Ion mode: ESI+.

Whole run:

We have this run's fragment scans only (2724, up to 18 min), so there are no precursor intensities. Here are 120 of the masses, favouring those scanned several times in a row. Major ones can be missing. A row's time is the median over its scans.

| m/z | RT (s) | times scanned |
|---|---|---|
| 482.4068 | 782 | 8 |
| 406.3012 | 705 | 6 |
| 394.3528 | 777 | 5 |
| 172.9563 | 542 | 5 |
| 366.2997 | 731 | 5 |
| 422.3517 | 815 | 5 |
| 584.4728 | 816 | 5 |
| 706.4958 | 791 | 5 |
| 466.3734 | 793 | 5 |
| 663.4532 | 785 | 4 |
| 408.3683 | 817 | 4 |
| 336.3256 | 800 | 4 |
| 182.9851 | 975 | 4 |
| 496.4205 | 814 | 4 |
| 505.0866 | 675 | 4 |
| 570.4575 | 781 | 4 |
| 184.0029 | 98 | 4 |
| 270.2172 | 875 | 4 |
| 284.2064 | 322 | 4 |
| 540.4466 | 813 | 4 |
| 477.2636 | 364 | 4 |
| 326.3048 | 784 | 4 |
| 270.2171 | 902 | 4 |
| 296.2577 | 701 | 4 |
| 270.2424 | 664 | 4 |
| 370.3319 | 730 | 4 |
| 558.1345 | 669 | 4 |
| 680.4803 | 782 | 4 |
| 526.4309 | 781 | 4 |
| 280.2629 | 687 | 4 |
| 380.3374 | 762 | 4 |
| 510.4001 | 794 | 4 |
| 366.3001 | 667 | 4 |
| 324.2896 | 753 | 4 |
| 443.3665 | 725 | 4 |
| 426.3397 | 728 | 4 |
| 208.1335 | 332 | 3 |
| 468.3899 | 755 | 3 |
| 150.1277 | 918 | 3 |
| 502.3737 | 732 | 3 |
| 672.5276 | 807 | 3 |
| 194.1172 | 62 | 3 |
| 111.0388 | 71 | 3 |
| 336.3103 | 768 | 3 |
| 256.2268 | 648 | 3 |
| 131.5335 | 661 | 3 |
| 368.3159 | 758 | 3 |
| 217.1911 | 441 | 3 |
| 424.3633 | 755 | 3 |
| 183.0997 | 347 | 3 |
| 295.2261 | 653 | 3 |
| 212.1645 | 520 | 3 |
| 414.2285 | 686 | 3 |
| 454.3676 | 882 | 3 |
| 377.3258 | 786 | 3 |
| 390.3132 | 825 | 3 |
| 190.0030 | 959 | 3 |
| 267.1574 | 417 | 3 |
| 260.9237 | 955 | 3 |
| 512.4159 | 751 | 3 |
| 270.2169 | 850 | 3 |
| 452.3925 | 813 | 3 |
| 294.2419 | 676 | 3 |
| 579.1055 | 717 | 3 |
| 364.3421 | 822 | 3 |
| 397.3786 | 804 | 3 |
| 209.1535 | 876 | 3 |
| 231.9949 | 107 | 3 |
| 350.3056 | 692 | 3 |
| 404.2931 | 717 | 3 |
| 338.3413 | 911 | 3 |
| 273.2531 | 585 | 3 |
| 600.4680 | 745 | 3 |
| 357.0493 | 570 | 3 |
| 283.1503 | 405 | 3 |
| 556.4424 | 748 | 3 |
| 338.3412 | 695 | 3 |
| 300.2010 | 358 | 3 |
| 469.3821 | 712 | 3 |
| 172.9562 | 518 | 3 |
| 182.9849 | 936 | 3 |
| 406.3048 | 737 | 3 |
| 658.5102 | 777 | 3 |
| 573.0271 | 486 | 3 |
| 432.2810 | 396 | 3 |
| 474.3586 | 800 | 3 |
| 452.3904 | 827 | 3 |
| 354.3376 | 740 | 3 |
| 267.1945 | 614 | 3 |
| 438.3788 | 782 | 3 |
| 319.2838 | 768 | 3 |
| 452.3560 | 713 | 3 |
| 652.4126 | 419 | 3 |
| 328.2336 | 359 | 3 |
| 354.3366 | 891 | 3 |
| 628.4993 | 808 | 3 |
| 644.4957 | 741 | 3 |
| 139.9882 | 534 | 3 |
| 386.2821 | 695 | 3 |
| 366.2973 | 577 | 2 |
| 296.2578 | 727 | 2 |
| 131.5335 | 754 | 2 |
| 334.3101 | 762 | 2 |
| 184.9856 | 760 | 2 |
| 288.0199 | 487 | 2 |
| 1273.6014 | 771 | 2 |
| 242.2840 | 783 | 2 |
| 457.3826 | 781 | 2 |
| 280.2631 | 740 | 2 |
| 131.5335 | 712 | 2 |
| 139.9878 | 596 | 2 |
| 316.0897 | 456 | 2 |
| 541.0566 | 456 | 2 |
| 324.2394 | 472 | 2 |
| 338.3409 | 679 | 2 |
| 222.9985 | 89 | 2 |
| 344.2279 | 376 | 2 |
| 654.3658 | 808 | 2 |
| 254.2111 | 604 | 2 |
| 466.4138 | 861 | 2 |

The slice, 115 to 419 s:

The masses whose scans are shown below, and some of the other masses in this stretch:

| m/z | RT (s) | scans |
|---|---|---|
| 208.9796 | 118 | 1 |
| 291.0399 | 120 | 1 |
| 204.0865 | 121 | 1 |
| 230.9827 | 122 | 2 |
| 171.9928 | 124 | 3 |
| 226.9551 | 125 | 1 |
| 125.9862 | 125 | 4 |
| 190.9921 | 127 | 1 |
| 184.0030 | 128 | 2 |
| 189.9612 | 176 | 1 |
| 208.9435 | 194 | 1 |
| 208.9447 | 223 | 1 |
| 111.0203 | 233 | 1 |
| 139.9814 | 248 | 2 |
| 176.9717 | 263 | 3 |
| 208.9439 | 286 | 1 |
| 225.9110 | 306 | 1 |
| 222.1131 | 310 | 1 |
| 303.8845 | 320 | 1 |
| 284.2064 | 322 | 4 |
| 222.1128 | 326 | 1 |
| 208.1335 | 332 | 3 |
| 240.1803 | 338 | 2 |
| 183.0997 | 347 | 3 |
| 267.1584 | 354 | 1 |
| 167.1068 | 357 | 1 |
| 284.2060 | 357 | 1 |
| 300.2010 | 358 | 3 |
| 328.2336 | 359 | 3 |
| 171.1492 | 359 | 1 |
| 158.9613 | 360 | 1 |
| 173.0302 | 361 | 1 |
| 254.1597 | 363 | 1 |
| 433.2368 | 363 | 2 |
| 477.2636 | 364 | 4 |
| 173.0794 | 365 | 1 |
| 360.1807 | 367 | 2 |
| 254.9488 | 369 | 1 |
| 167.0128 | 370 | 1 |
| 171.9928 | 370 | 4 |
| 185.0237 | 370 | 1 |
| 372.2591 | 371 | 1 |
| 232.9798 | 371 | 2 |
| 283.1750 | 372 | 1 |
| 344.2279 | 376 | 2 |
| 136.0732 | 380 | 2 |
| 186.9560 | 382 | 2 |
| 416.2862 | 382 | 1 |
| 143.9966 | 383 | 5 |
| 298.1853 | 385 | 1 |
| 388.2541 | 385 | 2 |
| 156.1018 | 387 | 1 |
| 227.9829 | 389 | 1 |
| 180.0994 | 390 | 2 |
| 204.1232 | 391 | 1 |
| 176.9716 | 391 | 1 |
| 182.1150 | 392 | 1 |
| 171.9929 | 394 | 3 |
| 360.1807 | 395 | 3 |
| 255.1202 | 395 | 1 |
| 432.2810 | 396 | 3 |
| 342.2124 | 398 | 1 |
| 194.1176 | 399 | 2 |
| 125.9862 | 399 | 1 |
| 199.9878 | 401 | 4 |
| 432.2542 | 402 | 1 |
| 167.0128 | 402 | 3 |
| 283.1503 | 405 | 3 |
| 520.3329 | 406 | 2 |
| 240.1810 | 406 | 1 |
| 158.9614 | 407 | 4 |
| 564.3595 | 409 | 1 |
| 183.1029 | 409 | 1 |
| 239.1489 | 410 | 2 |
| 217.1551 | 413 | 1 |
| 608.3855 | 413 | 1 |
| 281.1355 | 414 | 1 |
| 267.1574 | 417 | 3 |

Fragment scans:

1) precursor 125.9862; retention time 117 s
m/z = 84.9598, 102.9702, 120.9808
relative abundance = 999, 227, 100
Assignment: Probably not a sample metabolite as such: calcium adduct ion, CaC3H4NO2+.

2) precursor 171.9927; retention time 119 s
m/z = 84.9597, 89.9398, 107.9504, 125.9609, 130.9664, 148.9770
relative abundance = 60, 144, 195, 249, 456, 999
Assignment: Reads as inorganic or metal-containing ion.

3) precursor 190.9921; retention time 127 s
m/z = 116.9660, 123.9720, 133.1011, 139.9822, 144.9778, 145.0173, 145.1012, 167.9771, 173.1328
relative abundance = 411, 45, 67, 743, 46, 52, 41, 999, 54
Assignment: Reads as inorganic or metal-containing ion.

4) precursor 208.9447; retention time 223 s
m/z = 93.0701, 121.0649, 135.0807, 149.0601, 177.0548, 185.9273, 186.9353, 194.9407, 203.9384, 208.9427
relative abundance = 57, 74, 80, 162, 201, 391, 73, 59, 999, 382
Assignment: Unknown.

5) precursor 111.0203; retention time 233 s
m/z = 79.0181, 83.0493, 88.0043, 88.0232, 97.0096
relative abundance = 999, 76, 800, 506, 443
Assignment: Not annotated.

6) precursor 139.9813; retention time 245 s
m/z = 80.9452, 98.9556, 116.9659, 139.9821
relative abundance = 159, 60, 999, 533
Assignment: Reads as inorganic or metal-containing ion.

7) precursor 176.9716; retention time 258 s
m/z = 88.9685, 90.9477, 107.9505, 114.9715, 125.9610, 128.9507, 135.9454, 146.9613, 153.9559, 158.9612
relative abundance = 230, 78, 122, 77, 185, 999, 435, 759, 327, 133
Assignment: Reads as inorganic or metal-containing ion.

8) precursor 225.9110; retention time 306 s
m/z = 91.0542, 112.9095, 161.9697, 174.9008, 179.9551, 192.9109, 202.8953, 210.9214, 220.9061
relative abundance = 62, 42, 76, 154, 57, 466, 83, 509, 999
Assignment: Reads as inorganic or metal-containing ion.

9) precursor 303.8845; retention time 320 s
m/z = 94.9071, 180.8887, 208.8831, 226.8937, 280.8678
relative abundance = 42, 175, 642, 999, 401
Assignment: Reads as inorganic or metal-containing ion.

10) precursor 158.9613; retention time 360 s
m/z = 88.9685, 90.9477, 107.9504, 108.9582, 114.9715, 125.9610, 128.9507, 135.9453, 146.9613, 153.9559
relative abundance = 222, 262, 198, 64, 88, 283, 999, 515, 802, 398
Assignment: Reads as salt cluster ion.

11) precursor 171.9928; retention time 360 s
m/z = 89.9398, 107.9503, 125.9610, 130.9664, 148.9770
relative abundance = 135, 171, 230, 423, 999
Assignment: Reads as inorganic or metal-containing ion.

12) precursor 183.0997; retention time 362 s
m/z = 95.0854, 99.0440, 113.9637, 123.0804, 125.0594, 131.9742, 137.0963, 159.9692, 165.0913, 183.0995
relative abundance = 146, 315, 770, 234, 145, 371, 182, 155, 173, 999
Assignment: Best ion formula, uncertain: C6H11N6O+. This scan alone may not settle the call.

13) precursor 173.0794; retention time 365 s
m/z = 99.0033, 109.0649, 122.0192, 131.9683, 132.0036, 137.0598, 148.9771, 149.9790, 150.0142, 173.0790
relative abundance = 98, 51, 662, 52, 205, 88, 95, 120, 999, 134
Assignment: Best ion formula, uncertain: C6H14NaO4+. The call may need more than this one scan. Much of the strong signal is not assigned to this ion.

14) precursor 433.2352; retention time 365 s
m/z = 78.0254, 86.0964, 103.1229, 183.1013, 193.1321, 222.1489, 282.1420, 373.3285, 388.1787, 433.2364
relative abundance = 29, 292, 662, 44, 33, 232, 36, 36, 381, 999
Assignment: Neutral losses: C2H7N to 388.1787. By mass alone: 103.1229 C5H15N2+, 86.0964 C5H12N+.

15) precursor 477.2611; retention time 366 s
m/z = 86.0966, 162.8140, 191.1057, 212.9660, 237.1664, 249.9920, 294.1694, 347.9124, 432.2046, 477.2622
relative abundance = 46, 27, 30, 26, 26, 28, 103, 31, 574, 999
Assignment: Neutral losses: C2H7N to 432.2046. By mass alone: 86.0966 C5H12N+.

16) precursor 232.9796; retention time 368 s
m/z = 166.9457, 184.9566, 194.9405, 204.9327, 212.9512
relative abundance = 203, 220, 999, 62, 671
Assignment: Reads as inorganic or metal-containing ion.

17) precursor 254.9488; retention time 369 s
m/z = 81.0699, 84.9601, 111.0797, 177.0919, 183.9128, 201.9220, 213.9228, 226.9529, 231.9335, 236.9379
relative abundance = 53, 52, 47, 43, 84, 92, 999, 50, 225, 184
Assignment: Reads as inorganic or metal-containing ion.

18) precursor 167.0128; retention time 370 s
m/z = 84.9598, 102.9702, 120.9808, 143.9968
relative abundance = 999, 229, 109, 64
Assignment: Reads as inorganic or metal-containing ion.

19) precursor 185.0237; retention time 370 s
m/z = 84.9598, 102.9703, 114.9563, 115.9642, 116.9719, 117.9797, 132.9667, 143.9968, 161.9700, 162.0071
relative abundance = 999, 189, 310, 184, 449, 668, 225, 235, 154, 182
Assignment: Reads as inorganic or metal-containing ion.

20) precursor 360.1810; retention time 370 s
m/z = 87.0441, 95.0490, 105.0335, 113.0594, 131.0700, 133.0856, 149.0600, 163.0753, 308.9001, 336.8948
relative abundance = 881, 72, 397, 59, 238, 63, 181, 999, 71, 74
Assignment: Best ion formula, uncertain: C20H26NO5+.
Peaks:
  87.0441 C4H7O2+
  95.0490 C6H7O+
  105.0335 C7H5O+
  113.0594 C6H9O2+
  131.0700 C6H11O3+
  149.0600 C9H9O2+
  163.0753 C10H11O2+

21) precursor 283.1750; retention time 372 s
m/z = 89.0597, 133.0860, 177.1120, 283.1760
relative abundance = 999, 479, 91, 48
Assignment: Likely Hexaethylene glycol, OCCOCCOCCOCCOCCOCCO (C12H26O7, [M+H]+).
Peaks:
  89.0597 C4H9O2+ (piece *CCOCCO)
  133.0860 C6H13O3+ (piece *CCOCCOCCO)
  177.1120 C8H17O4+ (piece *CCOCCOCCOCCO)
  283.1760 C12H27O7+ precursor
Possible structures for C12H26O7 [M+H]+ (probability):
  Hexaethylene glycol, OCCOCCOCCOCCOCCOCCO (0.83)
  none of these (0.17)

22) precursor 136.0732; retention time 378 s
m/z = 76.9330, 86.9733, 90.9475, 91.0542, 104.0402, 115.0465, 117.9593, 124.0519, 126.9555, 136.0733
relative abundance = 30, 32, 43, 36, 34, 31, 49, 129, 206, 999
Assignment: No annotation.

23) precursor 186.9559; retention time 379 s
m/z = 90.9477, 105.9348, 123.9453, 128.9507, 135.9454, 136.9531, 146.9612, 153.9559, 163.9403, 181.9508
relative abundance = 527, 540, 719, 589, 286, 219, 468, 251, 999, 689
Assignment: Reads as inorganic or metal-containing ion.

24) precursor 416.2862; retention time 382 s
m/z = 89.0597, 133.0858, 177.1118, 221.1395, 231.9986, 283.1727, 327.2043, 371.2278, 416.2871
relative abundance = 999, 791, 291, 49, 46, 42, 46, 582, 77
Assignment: C18H42NO9+; most likely C18H38O9 as [M+NH4]+. No structure assigned. Likely class: Organooxygen compounds.
Peaks:
  89.0597 C4H9O2+
  133.0858 C6H13O3+
  177.1118 C8H17O4+
  221.1395 C10H21O5+
  371.2278 C16H35O9+ (loss of C2H7N)
  416.2871 C18H42NO9+ precursor
Possible structures for C18H38O9 [M+NH4]+ (probability):
  3,6,9,12,15,18,21,24-octaoxahexacosan-1-ol, CCOCCOCCOCCOCCOCCOCCOCCOCCO (0.41)
  none of these (0.59)

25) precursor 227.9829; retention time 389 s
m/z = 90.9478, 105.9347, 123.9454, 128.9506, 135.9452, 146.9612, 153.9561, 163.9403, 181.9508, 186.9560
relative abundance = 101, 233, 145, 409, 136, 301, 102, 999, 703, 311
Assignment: Reads as inorganic or metal-containing ion.

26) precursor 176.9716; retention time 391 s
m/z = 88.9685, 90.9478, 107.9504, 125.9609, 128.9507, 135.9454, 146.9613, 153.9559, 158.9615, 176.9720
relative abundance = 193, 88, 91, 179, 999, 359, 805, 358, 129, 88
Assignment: Reads as inorganic or metal-containing ion.

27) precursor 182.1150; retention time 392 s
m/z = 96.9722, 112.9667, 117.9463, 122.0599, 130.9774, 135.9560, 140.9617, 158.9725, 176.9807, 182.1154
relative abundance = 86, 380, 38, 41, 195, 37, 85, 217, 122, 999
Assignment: The ion is C8H17NNaO2+. Another ion of the same compound would help confirm this.

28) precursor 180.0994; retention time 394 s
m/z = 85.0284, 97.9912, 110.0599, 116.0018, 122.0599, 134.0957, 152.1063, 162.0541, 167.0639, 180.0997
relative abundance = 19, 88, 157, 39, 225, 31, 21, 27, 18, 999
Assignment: By mass alone: 134.0957 C9H12N+, 85.0284 C4H5O2+.

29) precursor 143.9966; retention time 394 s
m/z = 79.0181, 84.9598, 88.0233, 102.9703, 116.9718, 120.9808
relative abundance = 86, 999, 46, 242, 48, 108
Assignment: Probably not a sample metabolite as such: calcium adduct ion, CaC3H6NO3+.

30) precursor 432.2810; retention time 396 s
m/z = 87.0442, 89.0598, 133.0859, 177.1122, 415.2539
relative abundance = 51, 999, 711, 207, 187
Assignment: Likely Nonaethylene glycol, OCCOCCOCCOCCOCCOCCOCCOCCOCCO (C18H38O10, [M+NH4]+). Likely class: Organooxygen compounds.
Peaks:
  87.0442 C4H7O2+
  89.0598 C4H9O2+ (piece *CCOCCO)
  133.0859 C6H13O3+ (piece *CCOCCOCCO)
  177.1122 C8H17O4+ (piece *CCOCCOCCOCCO)
  415.2539 C18H39O10+ (loss of NH3)
Possible structures for C18H38O10 [M+NH4]+ (probability):
  Nonaethylene glycol, OCCOCCOCCOCCOCCOCCOCCOCCOCCO (0.88)
  none of these (0.12)

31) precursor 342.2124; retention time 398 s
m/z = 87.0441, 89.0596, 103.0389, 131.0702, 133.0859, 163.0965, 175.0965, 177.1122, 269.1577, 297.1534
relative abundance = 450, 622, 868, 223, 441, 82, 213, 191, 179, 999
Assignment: Tentatively CCOC(=O)COCCOCCOCCOCCOCCO or a related isomer (C14H28O8, [M+NH4]+).
Peaks:
  87.0441 C4H7O2+
  89.0596 C4H9O2+
  103.0389 C4H7O3+
  131.0702 C6H11O3+
  133.0859 C6H13O3+
  163.0965 C7H15O4+
  175.0965 C8H15O4+
  177.1122 C8H17O4+
  297.1534 C12H25O8+ (loss of C2H7N)
Possible structures for C14H28O8 [M+NH4]+ (probability):
  CCOC(=O)COCCOCCOCCOCCOCCO (0.42)
  none of these (0.58)

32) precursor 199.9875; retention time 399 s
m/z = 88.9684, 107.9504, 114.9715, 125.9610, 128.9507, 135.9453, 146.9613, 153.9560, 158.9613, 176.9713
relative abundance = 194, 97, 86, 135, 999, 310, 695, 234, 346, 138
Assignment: Reads as inorganic or metal-containing ion.

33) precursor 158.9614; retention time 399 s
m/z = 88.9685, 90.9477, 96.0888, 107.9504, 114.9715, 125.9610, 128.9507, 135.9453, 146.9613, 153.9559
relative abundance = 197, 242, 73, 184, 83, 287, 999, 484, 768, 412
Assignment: Reads as salt cluster ion.

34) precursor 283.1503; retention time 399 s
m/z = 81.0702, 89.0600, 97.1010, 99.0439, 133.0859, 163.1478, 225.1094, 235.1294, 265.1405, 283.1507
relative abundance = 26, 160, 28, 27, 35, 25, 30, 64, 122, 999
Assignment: Best ion formula, uncertain: C13H24NaO5+. The call may need more than this one scan.
Peaks:
  81.0702 C6H9+
  89.0600 C4H9O2+
  97.1010 C7H13+
  99.0439 C5H7O2+
  133.0859 C6H13O3+
  163.1478 C12H19+
  225.1094 C10H18NaO4+ (loss of C3H6O)
  235.1294 C12H20NaO3+ (loss of CH4O2)
  265.1405 C13H22NaO4+ (loss of H2O)
  283.1507 C13H24NaO5+ precursor

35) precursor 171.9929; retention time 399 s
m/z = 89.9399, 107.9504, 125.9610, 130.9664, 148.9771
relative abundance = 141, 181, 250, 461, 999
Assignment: Reads as inorganic or metal-containing ion.

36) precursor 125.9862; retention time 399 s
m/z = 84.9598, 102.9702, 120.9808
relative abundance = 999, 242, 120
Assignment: Probably not a sample metabolite as such: calcium adduct ion, CaC3H4NO2+.

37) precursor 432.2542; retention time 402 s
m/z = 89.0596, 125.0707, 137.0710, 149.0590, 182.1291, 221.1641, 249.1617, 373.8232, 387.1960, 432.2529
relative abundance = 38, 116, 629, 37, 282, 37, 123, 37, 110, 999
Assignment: Neutral losses: C2H7N to 387.1960. By mass alone: 137.0710 C7H9N2O+, 89.0596 C4H9O2+.

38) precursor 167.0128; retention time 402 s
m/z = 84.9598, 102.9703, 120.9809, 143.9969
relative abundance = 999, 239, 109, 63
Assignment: Reads as inorganic or metal-containing ion.

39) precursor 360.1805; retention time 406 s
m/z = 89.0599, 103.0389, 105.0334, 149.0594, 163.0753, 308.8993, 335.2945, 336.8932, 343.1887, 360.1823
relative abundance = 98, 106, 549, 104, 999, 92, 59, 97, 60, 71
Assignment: Tentatively Di(propylene glycol) dibenzoate, CC(COCC(C)OC(=O)c1ccccc1)OC(=O)c1ccccc1 or a related isomer (C20H22O5, [M+NH4]+).
Peaks:
  103.0389 C4H7O3+
  105.0334 C7H5O+
  149.0594 C9H9O2+
  163.0753 C10H11O2+
  360.1823 C20H26NO5+ precursor
Possible structures for C20H22O5 [M+NH4]+ (probability):
  Di(propylene glycol) dibenzoate, CC(COCC(C)OC(=O)c1ccccc1)OC(=O)c1ccccc1 (0.36)
  2-(2-benzoyloxypropoxy)propyl benzoate, CC(COC(=O)c1ccccc1)OCC(C)OC(=O)c1ccccc1 (0.16)
  2-(1-benzoyloxypropan-2-yloxy)propyl benzoate, CC(COC(=O)c1ccccc1)OC(C)COC(=O)c1ccccc1 (0.10)
  3-(3-benzoyloxypropoxy)propyl benzoate, O=C(OCCCOCCCOC(=O)c1ccccc1)c1ccccc1 (0.08)
  none of these (0.30)

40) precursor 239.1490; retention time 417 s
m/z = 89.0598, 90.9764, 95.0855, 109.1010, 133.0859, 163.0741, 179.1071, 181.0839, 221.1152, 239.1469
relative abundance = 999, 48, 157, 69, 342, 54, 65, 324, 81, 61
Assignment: Likely pentaethylene glycol, OCCOCCOCCOCCOCCO (C10H22O6, [M+H]+). This scan alone may not settle the call.
Peaks:
  89.0598 C4H9O2+ (piece *CCOCCO)
  95.0855 C7H11+
  109.1010 C8H13+
  133.0859 C6H13O3+ (piece *CCOCCOCCO)
  239.1469 C10H23O6+ precursor
Possible structures for C10H22O6 [M+H]+ (probability):
  pentaethylene glycol, OCCOCCOCCOCCOCCO (0.81)
  none of these (0.19)

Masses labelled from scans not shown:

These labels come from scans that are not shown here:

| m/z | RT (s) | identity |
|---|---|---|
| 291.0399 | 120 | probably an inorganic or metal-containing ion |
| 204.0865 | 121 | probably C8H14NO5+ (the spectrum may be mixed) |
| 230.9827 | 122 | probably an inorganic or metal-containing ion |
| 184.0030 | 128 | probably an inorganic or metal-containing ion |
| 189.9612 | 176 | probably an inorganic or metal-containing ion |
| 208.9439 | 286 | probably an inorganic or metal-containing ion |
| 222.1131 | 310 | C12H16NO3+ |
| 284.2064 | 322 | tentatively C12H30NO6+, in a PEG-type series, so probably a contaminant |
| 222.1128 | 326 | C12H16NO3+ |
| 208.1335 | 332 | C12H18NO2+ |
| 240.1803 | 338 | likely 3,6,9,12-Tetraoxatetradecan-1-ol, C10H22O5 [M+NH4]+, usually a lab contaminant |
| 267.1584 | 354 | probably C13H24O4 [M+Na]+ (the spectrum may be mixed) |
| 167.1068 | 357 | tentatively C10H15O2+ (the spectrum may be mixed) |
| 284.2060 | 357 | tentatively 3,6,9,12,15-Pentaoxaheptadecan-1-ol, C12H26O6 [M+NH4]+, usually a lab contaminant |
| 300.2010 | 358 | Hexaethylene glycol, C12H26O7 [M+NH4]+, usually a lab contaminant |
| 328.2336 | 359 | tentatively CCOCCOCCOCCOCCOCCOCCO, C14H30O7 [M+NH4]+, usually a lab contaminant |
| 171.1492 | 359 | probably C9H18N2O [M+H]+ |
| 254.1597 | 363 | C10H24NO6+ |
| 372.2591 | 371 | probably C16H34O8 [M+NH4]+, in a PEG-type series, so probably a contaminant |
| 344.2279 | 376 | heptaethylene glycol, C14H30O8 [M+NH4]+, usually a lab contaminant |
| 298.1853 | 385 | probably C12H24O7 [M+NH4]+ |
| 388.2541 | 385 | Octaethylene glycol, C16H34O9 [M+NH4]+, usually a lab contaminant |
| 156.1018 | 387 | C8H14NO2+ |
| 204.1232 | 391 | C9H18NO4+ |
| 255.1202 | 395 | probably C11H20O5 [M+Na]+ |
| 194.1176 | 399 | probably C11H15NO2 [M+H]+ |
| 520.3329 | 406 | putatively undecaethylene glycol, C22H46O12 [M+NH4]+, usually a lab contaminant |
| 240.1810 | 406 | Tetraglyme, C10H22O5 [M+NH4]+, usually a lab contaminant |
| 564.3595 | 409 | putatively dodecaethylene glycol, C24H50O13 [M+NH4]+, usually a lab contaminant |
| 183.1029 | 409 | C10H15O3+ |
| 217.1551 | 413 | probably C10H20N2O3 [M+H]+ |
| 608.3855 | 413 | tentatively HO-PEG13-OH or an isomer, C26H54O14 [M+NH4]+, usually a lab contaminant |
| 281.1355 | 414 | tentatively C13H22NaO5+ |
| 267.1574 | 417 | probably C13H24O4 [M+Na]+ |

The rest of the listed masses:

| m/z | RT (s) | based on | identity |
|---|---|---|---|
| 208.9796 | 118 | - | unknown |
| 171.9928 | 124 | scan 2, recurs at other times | probably an inorganic or metal-containing ion (perhaps background, or a peak's tail) |
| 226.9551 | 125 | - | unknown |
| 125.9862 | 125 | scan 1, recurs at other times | probably a calcium adduct ion (perhaps background, or a peak's tail) |
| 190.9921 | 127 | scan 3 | probably an inorganic or metal-containing ion |
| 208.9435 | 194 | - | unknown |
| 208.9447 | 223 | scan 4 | unknown |
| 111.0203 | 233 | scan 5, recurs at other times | unknown (perhaps background, or a peak's tail) |
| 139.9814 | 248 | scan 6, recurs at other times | probably an inorganic or metal-containing ion (perhaps background, or a peak's tail) |
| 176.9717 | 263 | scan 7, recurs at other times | probably an inorganic or metal-containing ion (perhaps background, or a peak's tail) |
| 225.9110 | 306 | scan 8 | probably an inorganic or metal-containing ion |
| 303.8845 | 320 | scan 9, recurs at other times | probably an inorganic or metal-containing ion (perhaps background, or a peak's tail) |
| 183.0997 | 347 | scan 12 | tentatively C6H11N6O+ |
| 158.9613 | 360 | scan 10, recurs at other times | probably a salt cluster ion (perhaps background, or a peak's tail) |
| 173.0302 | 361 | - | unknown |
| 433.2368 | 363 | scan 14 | unknown |
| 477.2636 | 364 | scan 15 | unknown |
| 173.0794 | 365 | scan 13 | tentatively C6H14NaO4+ (the spectrum may be mixed) |
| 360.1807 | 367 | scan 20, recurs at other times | tentatively C20H26NO5+ (perhaps background, or a peak's tail) |
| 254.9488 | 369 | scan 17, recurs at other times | probably an inorganic or metal-containing ion (perhaps background, or a peak's tail) |
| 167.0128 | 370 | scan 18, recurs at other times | probably an inorganic or metal-containing ion (perhaps background, or a peak's tail) |
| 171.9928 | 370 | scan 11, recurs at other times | probably an inorganic or metal-containing ion (perhaps background, or a peak's tail) |
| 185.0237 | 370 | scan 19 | probably an inorganic or metal-containing ion |
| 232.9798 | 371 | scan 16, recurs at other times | probably an inorganic or metal-containing ion (perhaps background, or a peak's tail) |
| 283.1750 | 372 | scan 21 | likely Hexaethylene glycol, C12H26O7 [M+H]+, usually a lab contaminant |
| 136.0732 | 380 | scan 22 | unknown |
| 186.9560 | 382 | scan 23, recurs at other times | probably an inorganic or metal-containing ion (perhaps background, or a peak's tail) |
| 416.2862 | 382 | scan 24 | probably C18H38O9 [M+NH4]+, in a PEG-type series, so probably a contaminant |
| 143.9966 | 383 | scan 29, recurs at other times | probably a calcium adduct ion (perhaps background, or a peak's tail) |
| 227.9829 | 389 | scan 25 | probably an inorganic or metal-containing ion |
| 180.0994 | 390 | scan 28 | unknown |
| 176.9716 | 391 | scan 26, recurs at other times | probably an inorganic or metal-containing ion (perhaps background, or a peak's tail) |
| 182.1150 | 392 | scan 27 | probably C8H17NNaO2+ |
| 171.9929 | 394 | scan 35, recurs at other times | probably an inorganic or metal-containing ion (perhaps background, or a peak's tail) |
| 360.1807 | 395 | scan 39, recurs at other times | tentatively Di(propylene glycol) dibenzoate or an isomer, C20H22O5 [M+NH4]+, usually a lab contaminant (perhaps background, or a peak's tail) |
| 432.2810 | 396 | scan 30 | likely Nonaethylene glycol, C18H38O10 [M+NH4]+, usually a lab contaminant |
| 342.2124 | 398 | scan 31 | tentatively CCOC(=O)COCCOCCOCCOCCOCCO or an isomer, C14H28O8 [M+NH4]+, usually a lab contaminant |
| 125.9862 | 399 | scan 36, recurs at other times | probably a calcium adduct ion (perhaps background, or a peak's tail) |
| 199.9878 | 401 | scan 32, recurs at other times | probably an inorganic or metal-containing ion (perhaps background, or a peak's tail) |
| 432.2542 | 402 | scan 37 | unknown |
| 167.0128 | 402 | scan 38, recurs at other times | probably an inorganic or metal-containing ion (perhaps background, or a peak's tail) |
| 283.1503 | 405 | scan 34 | tentatively C13H24NaO5+ |
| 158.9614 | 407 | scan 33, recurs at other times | probably a salt cluster ion (perhaps background, or a peak's tail) |
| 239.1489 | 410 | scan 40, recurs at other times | likely pentaethylene glycol, C10H22O6 [M+H]+, usually a lab contaminant (perhaps background, or a peak's tail) |